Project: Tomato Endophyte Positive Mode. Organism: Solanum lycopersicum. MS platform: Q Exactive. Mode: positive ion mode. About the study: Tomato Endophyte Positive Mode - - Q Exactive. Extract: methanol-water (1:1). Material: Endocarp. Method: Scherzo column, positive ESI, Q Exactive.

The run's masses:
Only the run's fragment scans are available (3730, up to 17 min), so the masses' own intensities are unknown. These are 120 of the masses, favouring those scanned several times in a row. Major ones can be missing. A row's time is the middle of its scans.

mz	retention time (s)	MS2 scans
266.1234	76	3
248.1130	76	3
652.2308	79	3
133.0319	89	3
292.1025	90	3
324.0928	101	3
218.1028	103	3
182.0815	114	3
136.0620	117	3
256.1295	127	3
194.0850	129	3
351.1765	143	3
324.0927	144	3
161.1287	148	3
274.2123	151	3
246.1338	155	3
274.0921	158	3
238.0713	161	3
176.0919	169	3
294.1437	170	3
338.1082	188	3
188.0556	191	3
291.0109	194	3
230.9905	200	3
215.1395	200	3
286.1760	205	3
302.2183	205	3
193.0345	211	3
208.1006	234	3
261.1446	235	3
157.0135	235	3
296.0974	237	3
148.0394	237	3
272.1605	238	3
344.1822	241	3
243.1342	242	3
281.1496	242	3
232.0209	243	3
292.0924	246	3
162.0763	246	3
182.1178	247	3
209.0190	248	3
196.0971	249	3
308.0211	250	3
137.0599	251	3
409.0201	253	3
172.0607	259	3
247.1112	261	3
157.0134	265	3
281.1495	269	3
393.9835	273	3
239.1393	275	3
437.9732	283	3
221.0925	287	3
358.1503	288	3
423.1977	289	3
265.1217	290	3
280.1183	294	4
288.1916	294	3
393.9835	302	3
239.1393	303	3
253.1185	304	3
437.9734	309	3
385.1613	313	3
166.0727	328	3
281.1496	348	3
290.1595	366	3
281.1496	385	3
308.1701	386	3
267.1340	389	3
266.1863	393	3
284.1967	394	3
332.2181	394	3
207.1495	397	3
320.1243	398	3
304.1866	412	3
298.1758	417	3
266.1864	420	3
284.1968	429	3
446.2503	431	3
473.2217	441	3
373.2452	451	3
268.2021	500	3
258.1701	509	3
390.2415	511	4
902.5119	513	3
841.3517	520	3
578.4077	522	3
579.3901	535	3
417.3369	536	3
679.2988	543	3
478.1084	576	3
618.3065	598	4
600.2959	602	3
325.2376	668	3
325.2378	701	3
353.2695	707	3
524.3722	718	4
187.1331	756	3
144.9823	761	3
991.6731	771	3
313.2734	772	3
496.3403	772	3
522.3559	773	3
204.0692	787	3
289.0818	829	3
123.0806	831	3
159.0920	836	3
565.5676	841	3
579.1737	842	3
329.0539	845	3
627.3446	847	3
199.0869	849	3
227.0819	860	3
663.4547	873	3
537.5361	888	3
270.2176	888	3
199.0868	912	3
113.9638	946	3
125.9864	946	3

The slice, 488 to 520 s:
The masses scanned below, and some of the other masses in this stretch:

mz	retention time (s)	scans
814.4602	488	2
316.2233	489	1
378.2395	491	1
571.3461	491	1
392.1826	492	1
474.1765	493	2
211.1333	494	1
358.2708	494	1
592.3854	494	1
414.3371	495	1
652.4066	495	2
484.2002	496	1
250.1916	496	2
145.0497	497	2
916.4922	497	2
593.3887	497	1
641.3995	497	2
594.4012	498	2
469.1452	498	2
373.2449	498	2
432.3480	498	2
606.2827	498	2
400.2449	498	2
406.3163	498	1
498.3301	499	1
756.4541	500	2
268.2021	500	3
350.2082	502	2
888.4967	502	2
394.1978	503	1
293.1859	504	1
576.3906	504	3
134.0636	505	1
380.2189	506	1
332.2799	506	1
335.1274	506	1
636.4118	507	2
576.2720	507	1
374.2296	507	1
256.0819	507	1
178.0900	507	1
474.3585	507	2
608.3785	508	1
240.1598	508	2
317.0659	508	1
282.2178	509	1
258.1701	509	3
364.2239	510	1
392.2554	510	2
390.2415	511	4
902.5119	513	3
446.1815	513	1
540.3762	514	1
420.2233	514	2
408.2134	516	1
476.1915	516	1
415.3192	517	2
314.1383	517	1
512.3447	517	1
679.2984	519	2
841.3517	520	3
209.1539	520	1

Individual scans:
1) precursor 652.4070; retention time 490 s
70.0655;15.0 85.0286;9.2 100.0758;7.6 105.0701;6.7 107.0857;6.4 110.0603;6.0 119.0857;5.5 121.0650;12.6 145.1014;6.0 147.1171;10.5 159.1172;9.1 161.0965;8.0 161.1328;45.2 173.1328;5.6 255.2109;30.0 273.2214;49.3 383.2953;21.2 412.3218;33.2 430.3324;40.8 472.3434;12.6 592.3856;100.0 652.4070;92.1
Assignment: C35H58NO10+; most likely C35H57NO10 as [M+H]+. No structure assigned. Estimated probability 0.98. Class: Steroids and steroid derivatives.
Peaks: m/z 652.4070 C35H58NO10+ precursor; m/z 592.3856 C33H54NO8+; m/z 472.3434 C29H46NO4+; m/z 430.3324 C27H44NO3+; m/z 412.3218 C27H42NO2+; m/z 383.2953 C26H39O2+; m/z 273.2214 C19H29O+; m/z 255.2109 C19H27+; m/z 173.1328 C13H17+; m/z 161.1328 C12H17+; m/z 161.0965 C11H13O+; m/z 159.1172 C12H15+; m/z 147.1171 C11H15+; m/z 145.1014 C11H13+; m/z 121.0650 C8H9O+; m/z 119.0857 C9H11+; m/z 110.0603 C6H8NO+; m/z 107.0857 C8H11+; m/z 105.0701 C8H9+; m/z 100.0758 C5H10NO+; m/z 85.0286 C4H5O2+; m/z 70.0655 C4H8N+
Chance of each structure for C35H57NO10 [M+H]+: CC(=O)OC1CC(CO)CNC12OC1CC3C4CCC5CC(OC6OC(CO)C(O)C(O)C6O)CCC5(C)C4CCC3(C)C1C2C (in silico), p=0.11; other, p=0.89

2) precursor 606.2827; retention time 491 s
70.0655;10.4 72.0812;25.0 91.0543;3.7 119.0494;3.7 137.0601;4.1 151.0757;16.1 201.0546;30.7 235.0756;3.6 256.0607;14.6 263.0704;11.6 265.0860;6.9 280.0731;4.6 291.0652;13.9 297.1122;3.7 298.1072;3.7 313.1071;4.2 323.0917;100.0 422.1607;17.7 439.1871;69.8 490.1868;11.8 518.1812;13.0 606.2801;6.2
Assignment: C33H40N3O8+; most likely C33H39N3O8 as [M+H]+. No structure assigned. Estimated probability 0.98.
Peaks: m/z 606.2801 C33H40N3O8+ precursor; m/z 518.1812 C29H28NO8+; m/z 490.1868 C28H28NO7+; m/z 439.1871 C24H27N2O6+; m/z 422.1607 C24H24NO6+; m/z 323.0917 C19H15O5+; m/z 313.1071 C18H17O5+; m/z 291.0652 C18H11O4+; m/z 280.0731 C15H10N3O3+; m/z 265.0860 C17H13O3+; m/z 263.0704 C17H11O3+; m/z 256.0607 C14H10NO4+; m/z 201.0546 C12H9O3+; m/z 151.0757 C9H11O2+; m/z 137.0601 C8H9O2+; m/z 72.0812 C4H10N+; m/z 70.0655 C4H8N+

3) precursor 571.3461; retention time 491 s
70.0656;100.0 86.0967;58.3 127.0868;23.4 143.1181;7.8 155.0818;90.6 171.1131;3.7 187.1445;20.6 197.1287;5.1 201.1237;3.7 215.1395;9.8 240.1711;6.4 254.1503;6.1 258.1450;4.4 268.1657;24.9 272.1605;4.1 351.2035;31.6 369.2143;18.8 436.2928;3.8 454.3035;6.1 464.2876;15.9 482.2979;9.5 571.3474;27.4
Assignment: C26H47N6O8+; most likely C26H46N6O8 as [M+H]+. No structure assigned. Estimated probability 0.84.
Peaks: m/z 571.3474 C26H47N6O8+ precursor; m/z 482.2979 C23H40N5O6+; m/z 464.2876 C23H38N5O5+; m/z 454.3035 C22H40N5O5+; m/z 369.2143 C17H29N4O5+; m/z 272.1605 C12H22N3O4+; m/z 268.1657 C13H22N3O3+; m/z 258.1450 C11H20N3O4+; m/z 254.1503 C12H20N3O3+; m/z 240.1711 C12H22N3O2+; m/z 215.1395 C10H19N2O3+; m/z 197.1287 C10H17N2O2+; m/z 187.1445 C9H19N2O2+; m/z 155.0818 C7H11N2O2+; m/z 143.1181 C7H15N2O+; m/z 127.0868 C6H11N2O+; m/z 86.0967 C5H12N+; m/z 70.0656 C4H8N+
Chance of each structure for C26H46N6O8 [M+H]+: CCC(C)C(NC(=O)CNC(=O)C1CCCN1C(=O)C(NC(=O)C(C)N)C(C)O)C(=O)NC(CC(C)C)C(=O)O (in silico), p=0.11; other, p=0.89

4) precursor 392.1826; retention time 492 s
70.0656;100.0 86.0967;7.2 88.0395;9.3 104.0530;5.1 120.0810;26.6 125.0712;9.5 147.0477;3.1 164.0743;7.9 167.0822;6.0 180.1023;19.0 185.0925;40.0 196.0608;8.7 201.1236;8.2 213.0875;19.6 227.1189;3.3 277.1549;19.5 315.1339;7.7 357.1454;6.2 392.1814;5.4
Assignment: C19H26N3O6+; most likely C19H25N3O6 as [M+H]+. No structure assigned. Estimated probability 0.84.
Peaks: m/z 392.1814 C19H26N3O6+ precursor; m/z 357.1454 C19H21N2O5+; m/z 315.1339 C17H19N2O4+; m/z 277.1549 C15H21N2O3+; m/z 213.0875 C9H13N2O4+; m/z 201.1236 C9H17N2O3+; m/z 196.0608 C9H10NO4+; m/z 185.0925 C8H13N2O3+; m/z 180.1023 C10H14NO2+; m/z 167.0822 C8H11N2O2+; m/z 125.0712 C6H9N2O+; m/z 120.0810 C8H10N+; m/z 88.0395 C3H6NO2+; m/z 86.0967 C5H12N+; m/z 70.0656 C4H8N+
Chance of each structure for C19H25N3O6 [M+H]+: COC(=O)C(Cc1ccccc1)NC(=O)C(CC(=O)O)NC(=O)C1CCCN1 (in silico), p=0.11; Pro-Glu-Phe, O=C(O)CCC(NC(=O)C1CCCN1)C(=O)NC(Cc1ccccc1)C(=O)O, p=0.04; other, p=0.85

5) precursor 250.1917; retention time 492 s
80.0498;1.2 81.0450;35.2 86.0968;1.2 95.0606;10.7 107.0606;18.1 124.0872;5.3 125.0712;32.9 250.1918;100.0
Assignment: Ion formula probably C14H24N3O+. Estimated probability 0.75.
Peaks: m/z 250.1918 C14H24N3O+ precursor; m/z 125.0712 C6H9N2O+; m/z 124.0872 C6H10N3+; m/z 107.0606 C6H7N2+; m/z 95.0606 C5H7N2+; m/z 81.0450 C4H5N2+

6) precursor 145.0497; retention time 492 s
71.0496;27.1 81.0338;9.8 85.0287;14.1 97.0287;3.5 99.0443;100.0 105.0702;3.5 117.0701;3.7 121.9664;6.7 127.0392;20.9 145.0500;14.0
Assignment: Composition C6H9O4+; not identified further. Estimated probability 1.00.
Peaks: m/z 145.0500 C6H9O4+ precursor; m/z 127.0392 C6H7O3+; m/z 99.0443 C5H7O2+; m/z 85.0287 C4H5O2+; m/z 81.0338 C5H5O+; m/z 71.0496 C4H7O+

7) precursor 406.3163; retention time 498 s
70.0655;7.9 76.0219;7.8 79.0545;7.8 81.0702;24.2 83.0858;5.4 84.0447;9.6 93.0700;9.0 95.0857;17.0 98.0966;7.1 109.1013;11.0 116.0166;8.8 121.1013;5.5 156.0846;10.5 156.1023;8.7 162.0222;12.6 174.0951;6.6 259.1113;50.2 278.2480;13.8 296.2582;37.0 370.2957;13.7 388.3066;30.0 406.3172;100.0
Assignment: Mass differences fit H2O to 388.3066, 2 H2O to 370.2957. By mass alone: 156.1023 C8H14NO2+, 121.1013 C9H13+, 109.1013 C8H13+, 98.0966 C6H12N+, 95.0857 C7H11+, 93.0700 C7H9+, 84.0447 C4H6NO+, 83.0858 C6H11+, 81.0702 C6H9+, 79.0545 C6H7+, 70.0655 C4H8N+. Commonly read as 84.0447 (glutamate or glutamine fragment), 70.0655 (proline immonium), though other structures fit. No confident formula. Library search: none.

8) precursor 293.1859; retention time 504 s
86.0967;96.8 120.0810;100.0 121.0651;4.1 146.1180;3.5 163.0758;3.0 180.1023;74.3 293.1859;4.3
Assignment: Composition C16H25N2O3+; not identified further. Estimated probability 1.00. Class: Carboxylic acids and derivatives.
Peaks: m/z 293.1859 C16H25N2O3+ precursor; m/z 180.1023 C10H14NO2+; m/z 121.0651 C8H9O+; m/z 120.0810 C8H10N+; m/z 86.0967 C5H12N+

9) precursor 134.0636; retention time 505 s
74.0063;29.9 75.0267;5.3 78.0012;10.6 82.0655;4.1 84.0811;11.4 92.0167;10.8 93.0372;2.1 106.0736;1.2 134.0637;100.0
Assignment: Composition C5H12NOS+; not identified further. Estimated probability 1.00.
Peaks: m/z 134.0637 C5H12NOS+ precursor; m/z 93.0372 C3H9OS+; m/z 92.0167 C2H6NOS+; m/z 84.0811 C5H10N+; m/z 82.0655 C5H8N+; m/z 78.0012 CH4NOS+; m/z 75.0267 C3H7S+; m/z 74.0063 C2H4NS+

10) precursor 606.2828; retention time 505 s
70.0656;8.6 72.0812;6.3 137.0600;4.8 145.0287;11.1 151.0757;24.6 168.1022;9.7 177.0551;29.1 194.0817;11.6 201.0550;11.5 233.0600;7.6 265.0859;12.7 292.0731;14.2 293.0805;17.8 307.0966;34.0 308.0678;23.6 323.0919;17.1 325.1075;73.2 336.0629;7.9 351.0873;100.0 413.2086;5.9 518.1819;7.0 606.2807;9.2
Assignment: By mass alone: 72.0812 C4H10N+, 70.0656 C4H8N+. No confident formula. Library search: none.

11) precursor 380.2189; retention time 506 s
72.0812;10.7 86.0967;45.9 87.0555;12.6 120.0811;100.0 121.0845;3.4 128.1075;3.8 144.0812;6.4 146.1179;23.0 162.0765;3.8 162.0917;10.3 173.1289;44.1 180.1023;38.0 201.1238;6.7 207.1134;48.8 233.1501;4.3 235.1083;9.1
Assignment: C19H30N3O5+; most likely C19H29N3O5 as [M+H]+. No structure assigned. Estimated probability 0.96.
Peaks: m/z 235.1083 C12H15N2O3+; m/z 233.1501 C10H21N2O4+; m/z 207.1134 C11H15N2O2+; m/z 201.1238 C9H17N2O3+; m/z 180.1023 C10H14NO2+; m/z 173.1289 C8H17N2O2+; m/z 162.0917 C10H12NO+; m/z 146.1179 C7H16NO2+; m/z 144.0812 C10H10N+; m/z 120.0811 C8H10N+; m/z 87.0555 C3H7N2O+; m/z 86.0967 C5H12N+; m/z 72.0812 C4H10N+
Chance of each structure for C19H29N3O5 [M+H]+: COC(=O)C(CC(C)C)NC(=O)C(Cc1ccccc1)NC(=O)C(N)CO (in silico), p=0.14; CCC(C)C(NC(=O)C(Cc1ccccc1)NC(=O)C(N)CO)C(=O)OC (in silico), p=0.09; other, p=0.77

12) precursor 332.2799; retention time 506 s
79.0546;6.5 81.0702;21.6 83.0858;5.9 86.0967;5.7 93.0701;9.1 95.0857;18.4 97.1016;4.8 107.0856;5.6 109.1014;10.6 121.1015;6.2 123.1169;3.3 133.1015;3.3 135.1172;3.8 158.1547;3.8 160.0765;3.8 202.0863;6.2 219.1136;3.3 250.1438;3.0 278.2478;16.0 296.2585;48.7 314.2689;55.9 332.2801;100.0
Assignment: C18H38NO4+; most likely C18H37NO4 as [M+H]+. No structure assigned. Estimated probability 0.87.
Peaks: m/z 332.2801 C18H38NO4+ precursor; m/z 314.2689 C18H36NO3+; m/z 296.2585 C18H34NO2+; m/z 278.2478 C18H32NO+; m/z 158.1547 C9H20NO+; m/z 135.1172 C10H15+; m/z 133.1015 C10H13+; m/z 123.1169 C9H15+; m/z 121.1015 C9H13+; m/z 109.1014 C8H13+; m/z 107.0856 C8H11+; m/z 97.1016 C7H13+; m/z 95.0857 C7H11+; m/z 93.0701 C7H9+; m/z 86.0967 C5H12N+; m/z 83.0858 C6H11+; m/z 81.0702 C6H9+; m/z 79.0546 C6H7+

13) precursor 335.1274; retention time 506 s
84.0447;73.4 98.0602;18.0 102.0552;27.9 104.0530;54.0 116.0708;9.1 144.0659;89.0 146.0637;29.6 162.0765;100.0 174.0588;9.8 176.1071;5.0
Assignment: C13H23N2O6S+; most likely C13H22N2O6S as [M+H]+. No structure assigned. Estimated probability 0.93. Class: Carboxylic acids and derivatives.
Peaks: m/z 176.1071 C11H14NO+; m/z 174.0588 C7H12NO2S+; m/z 162.0765 C6H12NO4+; m/z 146.0637 C6H12NOS+; m/z 144.0659 C6H10NO3+; m/z 116.0708 C5H10NO2+; m/z 104.0530 C4H10NS+; m/z 102.0552 C4H8NO2+; m/z 98.0602 C5H8NO+; m/z 84.0447 C4H6NO+
Chance of each structure for C13H22N2O6S [M+H]+: COC(=O)C(CCC(=O)O)NC(=O)C(CCSC)NC(C)=O (in silico), p=0.20; other, p=0.80

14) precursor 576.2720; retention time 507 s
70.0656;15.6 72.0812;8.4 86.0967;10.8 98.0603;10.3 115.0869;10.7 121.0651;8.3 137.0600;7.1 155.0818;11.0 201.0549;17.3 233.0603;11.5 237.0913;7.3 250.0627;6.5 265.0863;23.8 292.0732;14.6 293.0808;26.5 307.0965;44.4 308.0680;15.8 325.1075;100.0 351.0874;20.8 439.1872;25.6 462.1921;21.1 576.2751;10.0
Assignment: By mass alone: 155.0818 C7H11N2O2+, 121.0651 C8H9O+, 115.0869 C5H11N2O+, 98.0603 C5H8NO+, 86.0967 C5H12N+, 72.0812 C4H10N+, 70.0656 C4H8N+. Commonly read as 70.0656 (proline immonium), though other structures fit. No confident formula. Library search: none.

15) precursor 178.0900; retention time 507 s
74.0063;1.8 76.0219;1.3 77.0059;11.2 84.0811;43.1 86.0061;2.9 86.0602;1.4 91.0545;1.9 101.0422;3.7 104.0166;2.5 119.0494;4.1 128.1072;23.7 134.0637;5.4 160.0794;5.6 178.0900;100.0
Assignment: Ion formula probably C7H16NO2S+. Estimated probability 0.64.
Peaks: m/z 178.0900 C7H16NO2S+ precursor; m/z 160.0794 C7H14NOS+; m/z 134.0637 C5H12NOS+; m/z 128.1072 C7H14NO+; m/z 104.0166 C3H6NOS+; m/z 101.0422 C5H9S+; m/z 91.0545 C7H7+; m/z 86.0061 C3H4NS+; m/z 84.0811 C5H10N+; m/z 77.0059 C2H5OS+; m/z 74.0063 C2H4NS+

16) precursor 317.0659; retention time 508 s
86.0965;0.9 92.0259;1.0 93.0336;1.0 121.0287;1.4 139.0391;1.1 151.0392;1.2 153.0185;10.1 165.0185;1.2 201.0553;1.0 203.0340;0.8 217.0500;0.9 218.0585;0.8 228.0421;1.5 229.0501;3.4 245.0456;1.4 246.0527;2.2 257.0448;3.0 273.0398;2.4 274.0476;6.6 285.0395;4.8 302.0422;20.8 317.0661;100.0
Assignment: Putatively Tamarixetin (C16H12O7, [M+H]+): COc1ccc(-c2oc3cc(O)cc(O)c3c(=O)c2O)cc1O The spectrum does not separate it from Isorhamnetin (COc1cc(-c2oc3cc(O)cc(O)c3c(=O)c2O)ccc1O). Class: Flavonoids.
Peaks: m/z 317.0661 C16H13O7+ precursor; m/z 302.0422 C15H10O7+•; m/z 285.0395 C15H9O6+; m/z 274.0476 C14H10O6+•; m/z 273.0398 C14H9O6+; m/z 257.0448 C14H9O5+; m/z 246.0527 C13H10O5+•; m/z 245.0456 C13H9O5+; m/z 229.0501 C13H9O4+; m/z 217.0500 C12H9O4+; m/z 203.0340 C11H7O4+; m/z 201.0553 C12H9O3+; m/z 165.0185 C8H5O4+; m/z 153.0185 C7H5O4+; m/z 151.0392 C8H7O3+; m/z 139.0391 C7H7O3+; m/z 121.0287 C7H5O2+; m/z 93.0336 C6H5O+

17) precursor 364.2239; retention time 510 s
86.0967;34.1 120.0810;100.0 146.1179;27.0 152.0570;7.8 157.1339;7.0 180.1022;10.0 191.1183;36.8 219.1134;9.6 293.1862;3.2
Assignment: C19H30N3O4+; most likely C19H29N3O4 as [M+H]+. No structure assigned. Estimated probability 0.98. Class: Polypeptides.
Peaks: m/z 219.1134 C12H15N2O2+; m/z 191.1183 C11H15N2O+; m/z 180.1022 C10H14NO2+; m/z 157.1339 C8H17N2O+; m/z 146.1179 C7H16NO2+; m/z 120.0810 C8H10N+; m/z 86.0967 C5H12N+
Chance of each structure for C19H29N3O4 [M+H]+: COC(=O)C(CC(C)C)NC(=O)C(Cc1ccccc1)NC(=O)C(C)N (in silico), p=0.14; other, p=0.86

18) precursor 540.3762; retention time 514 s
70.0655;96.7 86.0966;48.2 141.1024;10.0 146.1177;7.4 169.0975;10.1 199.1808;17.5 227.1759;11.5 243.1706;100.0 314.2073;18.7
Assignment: C27H50N5O6+; most likely C27H49N5O6 as [M+H]+. No structure assigned. Estimated probability 0.98. Class: Polypeptides.
Peaks: m/z 314.2073 C15H28N3O4+; m/z 243.1706 C12H23N2O3+; m/z 227.1759 C12H23N2O2+; m/z 199.1808 C11H23N2O+; m/z 169.0975 C8H13N2O2+; m/z 146.1177 C7H16NO2+; m/z 141.1024 C7H13N2O+; m/z 86.0966 C5H12N+; m/z 70.0655 C4H8N+

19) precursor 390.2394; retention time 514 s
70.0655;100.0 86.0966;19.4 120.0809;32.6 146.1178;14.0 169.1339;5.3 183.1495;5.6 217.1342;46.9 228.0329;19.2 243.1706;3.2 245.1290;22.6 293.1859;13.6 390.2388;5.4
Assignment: C21H32N3O4+; most likely C21H31N3O4 as [M+H]+. No structure assigned. Estimated probability 0.99. Class: Carboxylic acids and derivatives.
Peaks: m/z 390.2388 C21H32N3O4+ precursor; m/z 293.1859 C16H25N2O3+; m/z 245.1290 C14H17N2O2+; m/z 217.1342 C13H17N2O+; m/z 183.1495 C10H19N2O+; m/z 169.1339 C9H17N2O+; m/z 146.1178 C7H16NO2+; m/z 120.0809 C8H10N+; m/z 86.0966 C5H12N+; m/z 70.0655 C4H8N+
Chance of each structure for C21H31N3O4 [M+H]+: COC(=O)C(CC(C)C)NC(=O)C(Cc1ccccc1)NC(=O)C1CCCN1 (in silico), p=0.11; CCC(C)C(NC(=O)C(Cc1ccccc1)NC(=O)C1CCCN1)C(=O)OC (in silico), p=0.06; other, p=0.83

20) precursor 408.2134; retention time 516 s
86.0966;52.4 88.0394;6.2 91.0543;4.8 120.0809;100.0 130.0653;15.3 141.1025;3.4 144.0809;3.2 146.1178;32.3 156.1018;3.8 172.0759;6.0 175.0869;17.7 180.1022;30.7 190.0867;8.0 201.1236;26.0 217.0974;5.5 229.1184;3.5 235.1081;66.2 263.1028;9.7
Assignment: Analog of 3-amino-4-((1-methoxy-1-oxo-3-phenylpropan-2-yl)amino)-2-oxobutanoic acid (COC(=O)C(Cc1ccccc1)NCC(N)C(=O)C(=O)O); mass difference +113.0841, +C6H11NO. (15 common, 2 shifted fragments) Formula C20H29N3O6, [M+H]+. The link is tentative.
Peaks: m/z 263.1028 C13H15N2O4+; m/z 235.1081 C12H15N2O3+; m/z 217.0974 C12H13N2O2+; m/z 201.1236 C9H17N2O3+; m/z 190.0867 C11H12NO2+; m/z 180.1022 C10H14NO2+; m/z 175.0869 C10H11N2O+; m/z 172.0759 C11H10NO+; m/z 144.0809 C10H10N+; m/z 130.0653 C9H8N+; m/z 120.0809 C8H10N+; m/z 91.0543 C7H7+; m/z 88.0394 C3H6NO2+

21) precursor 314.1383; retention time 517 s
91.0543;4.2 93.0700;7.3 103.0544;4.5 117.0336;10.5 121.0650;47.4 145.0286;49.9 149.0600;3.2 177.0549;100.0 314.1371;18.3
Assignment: [M+H]+ of feruloyltyramine (C18H19NO4); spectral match. c1cc(C=CC(=O)NCCc2ccc(O)cc2)cc(OC)c1O. Belongs to Phenols.
Peaks: m/z 314.1371 C18H20NO4+ precursor; m/z 177.0549 C10H9O3+ feruloyl acylium; m/z 149.0600 C9H9O2+; m/z 145.0286 C9H5O2+; m/z 121.0650 C8H9O+; m/z 117.0336 C8H5O+; m/z 103.0544 C8H7+; m/z 93.0700 C7H9+; m/z 91.0543 C7H7+ benzyl/tropylium

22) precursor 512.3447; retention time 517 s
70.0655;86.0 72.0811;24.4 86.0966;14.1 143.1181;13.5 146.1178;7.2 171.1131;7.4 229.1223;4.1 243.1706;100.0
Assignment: Ion formula probably C25H46N5O6+. This spectrum alone may not be enough to confirm it. Estimated probability 0.53.
Peaks: m/z 243.1706 C12H23N2O3+; m/z 229.1223 C15H17O2+; m/z 171.1131 C8H15N2O2+; m/z 146.1178 C7H16NO2+; m/z 143.1181 C7H15N2O+; m/z 86.0966 C5H12N+; m/z 72.0811 C4H10N+; m/z 70.0655 C4H8N+

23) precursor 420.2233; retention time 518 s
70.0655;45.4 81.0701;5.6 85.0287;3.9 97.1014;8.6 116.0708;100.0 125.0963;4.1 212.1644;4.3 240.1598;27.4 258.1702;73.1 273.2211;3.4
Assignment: C19H34NO9+; most likely C19H33NO9 as [M+H]+. No structure assigned. Estimated probability 0.91. Class: Fatty Acyls.
Peaks: m/z 258.1702 C13H24NO4+; m/z 240.1598 C13H22NO3+; m/z 212.1644 C12H22NO2+; m/z 125.0963 C8H13O+; m/z 116.0708 C5H10NO2+; m/z 97.1014 C7H13+; m/z 81.0701 C6H9+; m/z 70.0655 C4H8N+

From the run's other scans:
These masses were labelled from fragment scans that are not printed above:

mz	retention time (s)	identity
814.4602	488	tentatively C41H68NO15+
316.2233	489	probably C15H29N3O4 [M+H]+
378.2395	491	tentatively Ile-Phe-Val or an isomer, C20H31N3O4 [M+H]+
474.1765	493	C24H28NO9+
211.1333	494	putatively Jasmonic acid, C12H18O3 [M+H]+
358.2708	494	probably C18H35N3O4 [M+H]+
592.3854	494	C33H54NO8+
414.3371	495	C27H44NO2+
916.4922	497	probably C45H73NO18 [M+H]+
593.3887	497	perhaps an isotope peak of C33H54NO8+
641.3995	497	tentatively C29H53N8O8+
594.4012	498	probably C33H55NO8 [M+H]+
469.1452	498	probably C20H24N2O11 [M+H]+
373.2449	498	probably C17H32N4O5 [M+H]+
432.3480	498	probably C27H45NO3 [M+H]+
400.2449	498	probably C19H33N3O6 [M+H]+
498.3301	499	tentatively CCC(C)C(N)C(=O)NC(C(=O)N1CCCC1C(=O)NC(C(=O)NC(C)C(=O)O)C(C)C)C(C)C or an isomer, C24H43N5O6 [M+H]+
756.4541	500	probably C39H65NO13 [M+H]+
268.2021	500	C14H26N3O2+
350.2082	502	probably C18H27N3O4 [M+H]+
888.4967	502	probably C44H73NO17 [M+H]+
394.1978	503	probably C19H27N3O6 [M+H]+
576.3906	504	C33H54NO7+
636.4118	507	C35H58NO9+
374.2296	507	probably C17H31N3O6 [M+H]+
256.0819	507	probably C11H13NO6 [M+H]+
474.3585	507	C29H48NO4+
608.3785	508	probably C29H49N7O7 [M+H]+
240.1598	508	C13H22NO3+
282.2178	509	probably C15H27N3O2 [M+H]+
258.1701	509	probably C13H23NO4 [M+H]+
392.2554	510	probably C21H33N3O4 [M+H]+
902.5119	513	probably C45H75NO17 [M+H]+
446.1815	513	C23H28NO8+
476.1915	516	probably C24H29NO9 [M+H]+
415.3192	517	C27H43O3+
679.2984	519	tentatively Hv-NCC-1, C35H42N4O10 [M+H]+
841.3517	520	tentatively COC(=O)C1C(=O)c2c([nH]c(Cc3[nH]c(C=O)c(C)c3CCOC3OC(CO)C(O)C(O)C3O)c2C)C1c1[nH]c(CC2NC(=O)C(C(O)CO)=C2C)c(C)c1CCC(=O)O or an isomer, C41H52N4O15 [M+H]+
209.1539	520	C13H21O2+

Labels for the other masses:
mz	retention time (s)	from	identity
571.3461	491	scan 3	probably C26H46N6O8 [M+H]+
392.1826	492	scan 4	probably C19H25N3O6 [M+H]+
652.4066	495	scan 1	probably C35H57NO10 [M+H]+
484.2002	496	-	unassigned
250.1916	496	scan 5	tentatively C14H24N3O+
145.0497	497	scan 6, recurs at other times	C6H9O4+ (perhaps background, or a peak's tail)
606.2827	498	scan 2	probably C33H39N3O8 [M+H]+
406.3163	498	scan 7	unassigned
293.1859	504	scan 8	C16H25N2O3+
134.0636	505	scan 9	C5H12NOS+
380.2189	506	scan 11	probably C19H29N3O5 [M+H]+
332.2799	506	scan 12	probably C18H37NO4 [M+H]+
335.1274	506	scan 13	probably C13H22N2O6S [M+H]+
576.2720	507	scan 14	unassigned
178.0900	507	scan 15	tentatively C7H16NO2S+
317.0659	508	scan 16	putatively Tamarixetin or an isomer, C16H12O7 [M+H]+
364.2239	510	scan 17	probably C19H29N3O4 [M+H]+
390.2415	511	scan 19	probably C21H31N3O4 [M+H]+
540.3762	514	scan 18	probably C27H49N5O6 [M+H]+
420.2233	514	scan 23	probably C19H33NO9 [M+H]+
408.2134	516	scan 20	probably C20H29N3O6 [M+H]+
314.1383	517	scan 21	putatively feruloyltyramine, C18H19NO4 [M+H]+
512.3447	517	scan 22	tentatively C25H46N5O6+